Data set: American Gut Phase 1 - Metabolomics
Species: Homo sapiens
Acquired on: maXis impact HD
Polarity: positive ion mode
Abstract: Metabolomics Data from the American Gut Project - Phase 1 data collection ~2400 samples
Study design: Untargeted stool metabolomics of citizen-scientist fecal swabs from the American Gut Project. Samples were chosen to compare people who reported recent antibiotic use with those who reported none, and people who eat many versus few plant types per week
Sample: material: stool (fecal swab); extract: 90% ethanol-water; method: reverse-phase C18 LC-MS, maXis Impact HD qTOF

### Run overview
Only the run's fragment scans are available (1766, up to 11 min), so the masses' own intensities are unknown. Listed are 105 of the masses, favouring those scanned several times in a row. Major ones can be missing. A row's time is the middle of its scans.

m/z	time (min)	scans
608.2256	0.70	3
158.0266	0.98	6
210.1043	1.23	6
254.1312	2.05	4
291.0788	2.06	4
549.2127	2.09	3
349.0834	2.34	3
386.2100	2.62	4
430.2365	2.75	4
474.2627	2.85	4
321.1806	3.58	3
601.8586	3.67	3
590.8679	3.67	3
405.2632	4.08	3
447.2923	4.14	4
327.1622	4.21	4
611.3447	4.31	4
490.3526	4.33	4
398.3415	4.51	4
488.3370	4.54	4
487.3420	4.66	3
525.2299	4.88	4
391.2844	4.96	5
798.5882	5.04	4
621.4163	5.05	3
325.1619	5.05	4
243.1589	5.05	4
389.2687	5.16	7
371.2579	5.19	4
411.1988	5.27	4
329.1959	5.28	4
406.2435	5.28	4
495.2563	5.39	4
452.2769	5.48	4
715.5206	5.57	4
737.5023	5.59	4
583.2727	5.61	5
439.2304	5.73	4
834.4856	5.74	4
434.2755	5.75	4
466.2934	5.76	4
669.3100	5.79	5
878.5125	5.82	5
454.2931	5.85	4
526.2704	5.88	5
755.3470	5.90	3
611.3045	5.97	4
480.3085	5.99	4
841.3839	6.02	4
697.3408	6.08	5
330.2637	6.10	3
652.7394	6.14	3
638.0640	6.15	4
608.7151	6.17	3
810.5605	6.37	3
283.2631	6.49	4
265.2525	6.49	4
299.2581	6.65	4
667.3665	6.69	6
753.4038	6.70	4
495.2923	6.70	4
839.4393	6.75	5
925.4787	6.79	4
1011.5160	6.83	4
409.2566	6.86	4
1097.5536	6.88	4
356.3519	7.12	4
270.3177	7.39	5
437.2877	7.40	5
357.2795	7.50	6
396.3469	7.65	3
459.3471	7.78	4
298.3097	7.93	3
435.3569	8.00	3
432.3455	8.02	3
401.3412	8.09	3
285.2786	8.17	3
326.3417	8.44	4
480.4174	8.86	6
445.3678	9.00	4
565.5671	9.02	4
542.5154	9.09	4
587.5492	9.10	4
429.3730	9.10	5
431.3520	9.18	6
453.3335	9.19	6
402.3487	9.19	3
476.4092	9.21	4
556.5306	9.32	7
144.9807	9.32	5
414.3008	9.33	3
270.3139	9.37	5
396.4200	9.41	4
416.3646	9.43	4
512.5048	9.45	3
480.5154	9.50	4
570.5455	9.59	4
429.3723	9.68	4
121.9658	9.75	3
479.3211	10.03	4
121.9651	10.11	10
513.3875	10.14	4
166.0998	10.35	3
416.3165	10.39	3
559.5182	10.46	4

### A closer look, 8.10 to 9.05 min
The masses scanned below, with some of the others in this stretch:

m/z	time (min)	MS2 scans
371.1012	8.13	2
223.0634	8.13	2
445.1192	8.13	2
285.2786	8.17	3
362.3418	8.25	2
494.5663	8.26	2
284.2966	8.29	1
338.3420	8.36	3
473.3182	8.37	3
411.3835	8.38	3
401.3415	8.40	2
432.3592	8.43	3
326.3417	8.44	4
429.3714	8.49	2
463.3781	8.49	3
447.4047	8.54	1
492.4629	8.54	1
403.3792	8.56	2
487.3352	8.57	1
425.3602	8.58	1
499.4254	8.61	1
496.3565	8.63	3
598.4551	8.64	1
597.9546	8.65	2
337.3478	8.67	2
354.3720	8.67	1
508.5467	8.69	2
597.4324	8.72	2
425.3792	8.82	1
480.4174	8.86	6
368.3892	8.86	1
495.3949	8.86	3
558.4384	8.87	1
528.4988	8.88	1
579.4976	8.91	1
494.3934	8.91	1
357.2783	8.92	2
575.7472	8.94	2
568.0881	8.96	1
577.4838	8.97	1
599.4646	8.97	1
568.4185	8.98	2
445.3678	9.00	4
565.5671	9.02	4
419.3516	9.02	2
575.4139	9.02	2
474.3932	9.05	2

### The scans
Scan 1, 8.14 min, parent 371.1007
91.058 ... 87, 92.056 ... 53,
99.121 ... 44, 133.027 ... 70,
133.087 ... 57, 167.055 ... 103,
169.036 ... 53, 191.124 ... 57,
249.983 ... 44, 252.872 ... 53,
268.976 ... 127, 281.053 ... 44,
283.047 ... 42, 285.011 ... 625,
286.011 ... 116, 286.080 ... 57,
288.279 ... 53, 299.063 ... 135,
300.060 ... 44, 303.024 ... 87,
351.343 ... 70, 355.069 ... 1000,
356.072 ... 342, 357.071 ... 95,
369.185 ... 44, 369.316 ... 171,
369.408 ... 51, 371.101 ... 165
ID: Reads as siloxane background ion.

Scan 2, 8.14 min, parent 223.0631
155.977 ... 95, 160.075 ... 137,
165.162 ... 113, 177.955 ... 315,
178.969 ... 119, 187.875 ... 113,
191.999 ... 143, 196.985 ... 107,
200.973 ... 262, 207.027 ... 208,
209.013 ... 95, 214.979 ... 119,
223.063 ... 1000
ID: Reads as siloxane background ion. A better scan would help confirm this.

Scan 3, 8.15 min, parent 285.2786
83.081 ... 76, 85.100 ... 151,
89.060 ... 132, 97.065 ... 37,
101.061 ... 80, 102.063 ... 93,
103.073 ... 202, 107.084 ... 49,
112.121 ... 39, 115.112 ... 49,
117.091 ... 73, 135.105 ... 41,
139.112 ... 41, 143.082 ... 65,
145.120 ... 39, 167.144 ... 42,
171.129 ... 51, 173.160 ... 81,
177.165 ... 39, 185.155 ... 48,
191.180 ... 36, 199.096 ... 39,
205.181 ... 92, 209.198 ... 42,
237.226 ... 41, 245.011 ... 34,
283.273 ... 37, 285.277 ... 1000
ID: The ion is C18H37O2+.

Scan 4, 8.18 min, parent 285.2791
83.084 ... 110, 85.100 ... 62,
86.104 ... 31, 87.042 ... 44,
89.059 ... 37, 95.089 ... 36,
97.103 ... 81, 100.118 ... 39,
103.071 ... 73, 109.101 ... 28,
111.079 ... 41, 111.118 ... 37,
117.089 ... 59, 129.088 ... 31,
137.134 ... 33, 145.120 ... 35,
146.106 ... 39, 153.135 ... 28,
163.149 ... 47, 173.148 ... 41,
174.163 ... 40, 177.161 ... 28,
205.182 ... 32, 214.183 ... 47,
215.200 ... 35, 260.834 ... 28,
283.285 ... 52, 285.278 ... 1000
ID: Ion formula probably C18H37O2+.

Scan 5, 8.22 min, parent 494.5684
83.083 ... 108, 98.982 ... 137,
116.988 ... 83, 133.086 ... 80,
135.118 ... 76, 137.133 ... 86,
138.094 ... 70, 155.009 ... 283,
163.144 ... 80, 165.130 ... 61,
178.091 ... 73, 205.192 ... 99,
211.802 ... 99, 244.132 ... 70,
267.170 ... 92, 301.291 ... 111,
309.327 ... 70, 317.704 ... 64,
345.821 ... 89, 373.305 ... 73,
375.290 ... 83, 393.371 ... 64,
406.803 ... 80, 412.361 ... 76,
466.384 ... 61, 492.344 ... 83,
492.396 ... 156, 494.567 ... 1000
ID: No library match. No confident formula. By mass alone: 163.144 C7H19N2O2+, 133.086 C6H13O3+.

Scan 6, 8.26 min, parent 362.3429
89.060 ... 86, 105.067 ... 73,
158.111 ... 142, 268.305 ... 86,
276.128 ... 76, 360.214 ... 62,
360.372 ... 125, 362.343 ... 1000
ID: Ion formula probably C24H44NO+. A better scan would help confirm this.

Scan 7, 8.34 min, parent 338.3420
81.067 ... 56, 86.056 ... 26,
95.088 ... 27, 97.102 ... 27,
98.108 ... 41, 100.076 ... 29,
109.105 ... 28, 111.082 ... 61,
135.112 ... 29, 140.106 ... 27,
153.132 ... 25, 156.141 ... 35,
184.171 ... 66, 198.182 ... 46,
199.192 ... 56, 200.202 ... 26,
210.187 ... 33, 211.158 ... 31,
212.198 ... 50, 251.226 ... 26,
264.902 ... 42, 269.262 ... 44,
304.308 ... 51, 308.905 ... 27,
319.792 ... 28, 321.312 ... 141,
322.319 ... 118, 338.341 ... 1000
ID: Ion formula probably C22H44NO+.

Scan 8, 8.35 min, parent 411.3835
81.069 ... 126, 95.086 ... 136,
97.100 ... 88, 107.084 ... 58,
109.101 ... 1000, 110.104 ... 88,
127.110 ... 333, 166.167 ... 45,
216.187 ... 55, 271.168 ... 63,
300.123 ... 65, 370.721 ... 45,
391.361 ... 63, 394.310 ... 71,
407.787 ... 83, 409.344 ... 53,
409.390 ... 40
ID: Ion C26H51O3+, likely [M+H]+ of C26H50O3; structure open.
Peaks:
m/z 109.101 C8H13+
m/z 107.084 C8H11+
m/z 97.100 C7H13+
m/z 95.086 C7H11+
m/z 81.069 C6H9+
Candidates for C26H50O3 [M+H]+, with the chance of each:
4-(oxolan-2-yl)butan-2-yl octadecanoate, CCCCCCCCCCCCCCCCCC(=O)OC(C)CCC1CCCO1, p=0.16
octyl (Z,12R)-12-hydroxyoctadec-9-enoate, CCCCCCCCOC(=O)CCCCCCCC=CCC(O)CCCCCC, p=0.06
other, p=0.78

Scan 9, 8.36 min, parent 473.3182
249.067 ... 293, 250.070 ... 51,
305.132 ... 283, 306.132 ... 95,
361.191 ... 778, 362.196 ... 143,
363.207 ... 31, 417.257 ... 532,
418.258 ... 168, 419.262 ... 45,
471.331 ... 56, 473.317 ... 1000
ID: The ion is C29H46O3P+. A better scan would help confirm this.

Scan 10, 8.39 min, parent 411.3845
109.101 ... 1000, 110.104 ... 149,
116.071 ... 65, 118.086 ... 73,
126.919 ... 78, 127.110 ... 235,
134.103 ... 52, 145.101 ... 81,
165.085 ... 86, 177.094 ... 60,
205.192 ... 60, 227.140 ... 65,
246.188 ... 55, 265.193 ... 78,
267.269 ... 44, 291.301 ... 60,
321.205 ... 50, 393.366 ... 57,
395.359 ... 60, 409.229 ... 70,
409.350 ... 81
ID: The ion is C26H51O3+. A better scan would help confirm this.
Peaks:
m/z 145.101 C11H13+
m/z 109.101 C8H13+

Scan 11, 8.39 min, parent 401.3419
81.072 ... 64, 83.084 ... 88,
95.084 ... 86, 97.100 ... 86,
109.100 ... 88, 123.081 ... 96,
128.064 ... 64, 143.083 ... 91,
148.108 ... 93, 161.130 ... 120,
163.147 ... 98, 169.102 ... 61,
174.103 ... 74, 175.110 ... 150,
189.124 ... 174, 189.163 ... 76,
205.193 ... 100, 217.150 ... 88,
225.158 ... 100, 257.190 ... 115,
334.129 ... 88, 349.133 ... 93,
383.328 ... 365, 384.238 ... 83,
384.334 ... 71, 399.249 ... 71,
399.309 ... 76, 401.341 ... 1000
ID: Ion formula probably C27H45O2+.

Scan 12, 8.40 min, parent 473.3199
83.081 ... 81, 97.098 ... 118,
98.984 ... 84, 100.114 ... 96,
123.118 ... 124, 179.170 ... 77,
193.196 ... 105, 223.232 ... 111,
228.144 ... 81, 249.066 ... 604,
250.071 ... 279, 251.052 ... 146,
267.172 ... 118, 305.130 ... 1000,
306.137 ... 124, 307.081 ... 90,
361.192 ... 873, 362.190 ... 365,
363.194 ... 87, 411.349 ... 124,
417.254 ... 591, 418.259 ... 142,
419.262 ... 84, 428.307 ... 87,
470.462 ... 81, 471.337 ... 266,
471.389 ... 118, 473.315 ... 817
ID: Ion formula probably C29H46O3P+. A better scan would help confirm this.
Peaks:
m/z 473.315 precursor
m/z 417.254 C25H38O3P+ (C4H8 lost)
m/z 361.192 C21H30O3P+
m/z 306.137 C17H23O3P+•
m/z 305.130 C17H22O3P+
m/z 249.066 C13H14O3P+
Candidates for C29H45O3P [M+H]+, with the chance of each:
bis(2,4-ditert-butylphenyl) methyl phosphite, COP(Oc1ccc(C(C)(C)C)cc1C(C)(C)C)Oc1ccc(C(C)(C)C)cc1C(C)(C)C, p=0.18
CC(C)(C)c1ccc(OP(C)(=O)Oc2ccc(C(C)(C)C)cc2C(C)(C)C)c(C(C)(C)C)c1, p=0.06
Cc1cc(C(C)(C)C)c(OP(O)Oc2ccc(C(C)(C)C)cc2C(C)(C)C)c(C(C)(C)C)c1, p=0.03
other, p=0.73

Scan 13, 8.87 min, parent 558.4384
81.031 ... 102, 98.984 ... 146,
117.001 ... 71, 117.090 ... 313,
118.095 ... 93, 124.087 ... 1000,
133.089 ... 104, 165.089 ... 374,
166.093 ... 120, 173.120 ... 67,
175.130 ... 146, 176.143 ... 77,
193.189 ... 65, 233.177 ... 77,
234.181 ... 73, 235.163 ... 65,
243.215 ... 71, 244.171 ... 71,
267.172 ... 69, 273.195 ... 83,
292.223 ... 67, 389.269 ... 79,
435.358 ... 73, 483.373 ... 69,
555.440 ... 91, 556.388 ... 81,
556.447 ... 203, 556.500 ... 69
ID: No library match. No confident formula. By mass alone: 124.087 C6H10N3+.

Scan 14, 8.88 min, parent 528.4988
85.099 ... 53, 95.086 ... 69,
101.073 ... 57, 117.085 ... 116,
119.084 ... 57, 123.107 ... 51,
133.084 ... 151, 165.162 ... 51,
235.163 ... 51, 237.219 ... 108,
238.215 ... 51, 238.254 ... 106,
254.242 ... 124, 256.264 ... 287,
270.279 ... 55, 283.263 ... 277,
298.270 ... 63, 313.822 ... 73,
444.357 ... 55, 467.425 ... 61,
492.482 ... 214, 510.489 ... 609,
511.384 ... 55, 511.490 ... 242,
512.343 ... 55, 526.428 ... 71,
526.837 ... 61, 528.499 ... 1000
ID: The ion is C32H66NO4+.

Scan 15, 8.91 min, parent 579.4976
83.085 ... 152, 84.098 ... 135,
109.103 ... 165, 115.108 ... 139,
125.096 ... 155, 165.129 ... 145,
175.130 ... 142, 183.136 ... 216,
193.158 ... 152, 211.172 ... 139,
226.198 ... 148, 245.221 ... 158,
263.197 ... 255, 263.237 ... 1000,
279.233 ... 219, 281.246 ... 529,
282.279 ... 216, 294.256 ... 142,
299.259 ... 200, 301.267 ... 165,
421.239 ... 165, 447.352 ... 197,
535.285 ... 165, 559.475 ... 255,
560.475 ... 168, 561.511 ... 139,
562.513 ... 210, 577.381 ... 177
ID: The ion is C36H67O5+. Some main peaks are unassigned, so the spectrum may be mixed.

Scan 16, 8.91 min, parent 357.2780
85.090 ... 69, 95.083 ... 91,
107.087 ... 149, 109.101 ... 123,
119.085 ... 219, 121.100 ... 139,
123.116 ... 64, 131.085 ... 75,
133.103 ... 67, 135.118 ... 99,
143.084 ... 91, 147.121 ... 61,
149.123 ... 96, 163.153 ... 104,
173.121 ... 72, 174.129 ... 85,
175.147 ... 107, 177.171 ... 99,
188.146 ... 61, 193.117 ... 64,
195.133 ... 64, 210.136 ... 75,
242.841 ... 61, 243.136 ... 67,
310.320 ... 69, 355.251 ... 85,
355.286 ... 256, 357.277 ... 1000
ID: Ion formula probably C24H37O2+.

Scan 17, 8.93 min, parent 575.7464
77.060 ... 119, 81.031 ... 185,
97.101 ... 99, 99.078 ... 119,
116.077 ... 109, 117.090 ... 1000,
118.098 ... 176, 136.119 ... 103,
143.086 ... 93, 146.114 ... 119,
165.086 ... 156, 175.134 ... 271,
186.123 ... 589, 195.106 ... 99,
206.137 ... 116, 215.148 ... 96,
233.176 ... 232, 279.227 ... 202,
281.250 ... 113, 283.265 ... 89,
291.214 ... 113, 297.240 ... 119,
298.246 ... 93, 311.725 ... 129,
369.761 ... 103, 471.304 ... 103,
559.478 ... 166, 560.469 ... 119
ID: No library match. No confident formula. By mass alone: 118.098 C4H12N3O+, 97.101 C7H13+, 77.060 C3H9O2+.

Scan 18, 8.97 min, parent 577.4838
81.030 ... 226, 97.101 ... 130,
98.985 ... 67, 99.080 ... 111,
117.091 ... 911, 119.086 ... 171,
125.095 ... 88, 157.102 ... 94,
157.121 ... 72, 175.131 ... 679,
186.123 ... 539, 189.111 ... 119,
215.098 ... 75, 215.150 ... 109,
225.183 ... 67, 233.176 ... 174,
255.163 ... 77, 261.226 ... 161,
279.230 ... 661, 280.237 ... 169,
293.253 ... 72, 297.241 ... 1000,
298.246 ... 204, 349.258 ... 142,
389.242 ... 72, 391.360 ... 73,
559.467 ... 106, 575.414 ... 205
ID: Ion formula probably C36H65O5+. A better scan would help confirm this.
Peaks:
m/z 297.241 C18H33O3+
m/z 279.230 C18H31O2+
m/z 189.111 C9H17O4+
m/z 157.121 C9H17O2+
m/z 125.095 C8H13O+
m/z 117.091 C6H13O2+
m/z 99.080 C6H11O+
m/z 97.101 C7H13+

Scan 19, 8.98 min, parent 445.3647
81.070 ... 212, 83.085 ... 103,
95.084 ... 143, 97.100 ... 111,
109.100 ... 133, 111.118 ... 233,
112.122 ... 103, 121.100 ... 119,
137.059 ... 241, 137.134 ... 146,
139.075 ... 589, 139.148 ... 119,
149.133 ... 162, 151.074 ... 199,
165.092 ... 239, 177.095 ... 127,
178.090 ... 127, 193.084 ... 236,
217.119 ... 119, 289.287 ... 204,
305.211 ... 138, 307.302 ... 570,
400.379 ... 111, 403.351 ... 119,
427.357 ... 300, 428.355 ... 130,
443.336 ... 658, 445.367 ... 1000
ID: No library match. No confident formula. By mass alone: 149.133 C11H17+, 139.148 C10H19+, 83.085 C6H11+, 81.070 C6H9+.

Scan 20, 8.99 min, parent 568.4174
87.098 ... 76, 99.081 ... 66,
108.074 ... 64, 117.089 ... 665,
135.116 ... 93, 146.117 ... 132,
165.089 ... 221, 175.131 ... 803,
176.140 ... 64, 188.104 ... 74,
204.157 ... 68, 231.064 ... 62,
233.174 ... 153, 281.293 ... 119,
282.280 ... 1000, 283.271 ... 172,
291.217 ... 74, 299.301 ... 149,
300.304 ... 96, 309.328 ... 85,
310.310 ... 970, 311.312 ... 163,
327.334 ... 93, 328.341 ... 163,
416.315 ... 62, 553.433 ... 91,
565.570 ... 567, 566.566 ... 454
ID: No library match. No confident formula. By mass alone: 146.117 C7H16NO2+, 135.116 C10H15+, 99.081 C6H11O+.

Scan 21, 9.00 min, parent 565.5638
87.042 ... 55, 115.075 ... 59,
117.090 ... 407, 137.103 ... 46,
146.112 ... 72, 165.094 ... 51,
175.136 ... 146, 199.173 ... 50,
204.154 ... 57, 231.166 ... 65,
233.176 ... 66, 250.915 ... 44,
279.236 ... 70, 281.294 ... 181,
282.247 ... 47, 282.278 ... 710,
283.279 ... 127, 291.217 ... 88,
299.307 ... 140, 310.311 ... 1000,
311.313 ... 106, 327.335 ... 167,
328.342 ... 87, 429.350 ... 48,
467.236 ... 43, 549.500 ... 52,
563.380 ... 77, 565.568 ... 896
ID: Ion formula probably C36H73N2O2+. A better scan would help confirm this.

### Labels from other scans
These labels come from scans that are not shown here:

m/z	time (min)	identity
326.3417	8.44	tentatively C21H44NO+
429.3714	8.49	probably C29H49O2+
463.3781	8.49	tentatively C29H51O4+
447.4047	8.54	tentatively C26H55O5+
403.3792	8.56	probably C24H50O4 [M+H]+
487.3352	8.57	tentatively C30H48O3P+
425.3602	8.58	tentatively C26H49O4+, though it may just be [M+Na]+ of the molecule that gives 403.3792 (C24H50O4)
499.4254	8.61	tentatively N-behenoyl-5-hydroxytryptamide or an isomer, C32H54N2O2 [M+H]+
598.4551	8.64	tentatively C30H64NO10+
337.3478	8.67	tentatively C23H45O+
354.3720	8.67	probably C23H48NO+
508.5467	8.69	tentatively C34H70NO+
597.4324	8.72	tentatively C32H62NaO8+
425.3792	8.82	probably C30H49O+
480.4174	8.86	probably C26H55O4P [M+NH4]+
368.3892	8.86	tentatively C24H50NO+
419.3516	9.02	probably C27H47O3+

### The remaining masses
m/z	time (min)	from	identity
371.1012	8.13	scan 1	probably a siloxane background ion
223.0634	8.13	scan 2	probably a siloxane background ion
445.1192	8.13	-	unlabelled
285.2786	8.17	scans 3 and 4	probably C18H37O2+
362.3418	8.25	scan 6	tentatively C24H44NO+
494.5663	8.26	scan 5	unlabelled
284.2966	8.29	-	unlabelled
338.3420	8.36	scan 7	tentatively C22H44NO+
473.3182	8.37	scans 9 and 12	probably C29H46O3P+
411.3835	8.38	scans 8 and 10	probably C26H50O3 [M+H]+
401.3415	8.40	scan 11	tentatively C27H45O2+
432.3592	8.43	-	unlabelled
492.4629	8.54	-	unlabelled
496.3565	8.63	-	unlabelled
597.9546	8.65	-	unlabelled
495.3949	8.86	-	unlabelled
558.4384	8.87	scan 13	unlabelled
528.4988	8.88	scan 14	probably C32H66NO4+
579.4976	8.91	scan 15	probably C36H67O5+ (the spectrum may be mixed)
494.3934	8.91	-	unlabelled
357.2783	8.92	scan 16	tentatively C24H37O2+
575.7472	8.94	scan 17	unlabelled
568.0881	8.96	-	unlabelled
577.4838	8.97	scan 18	tentatively C36H65O5+
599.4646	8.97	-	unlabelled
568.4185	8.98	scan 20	unlabelled
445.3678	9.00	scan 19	unlabelled
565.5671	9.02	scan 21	tentatively C36H73N2O2+
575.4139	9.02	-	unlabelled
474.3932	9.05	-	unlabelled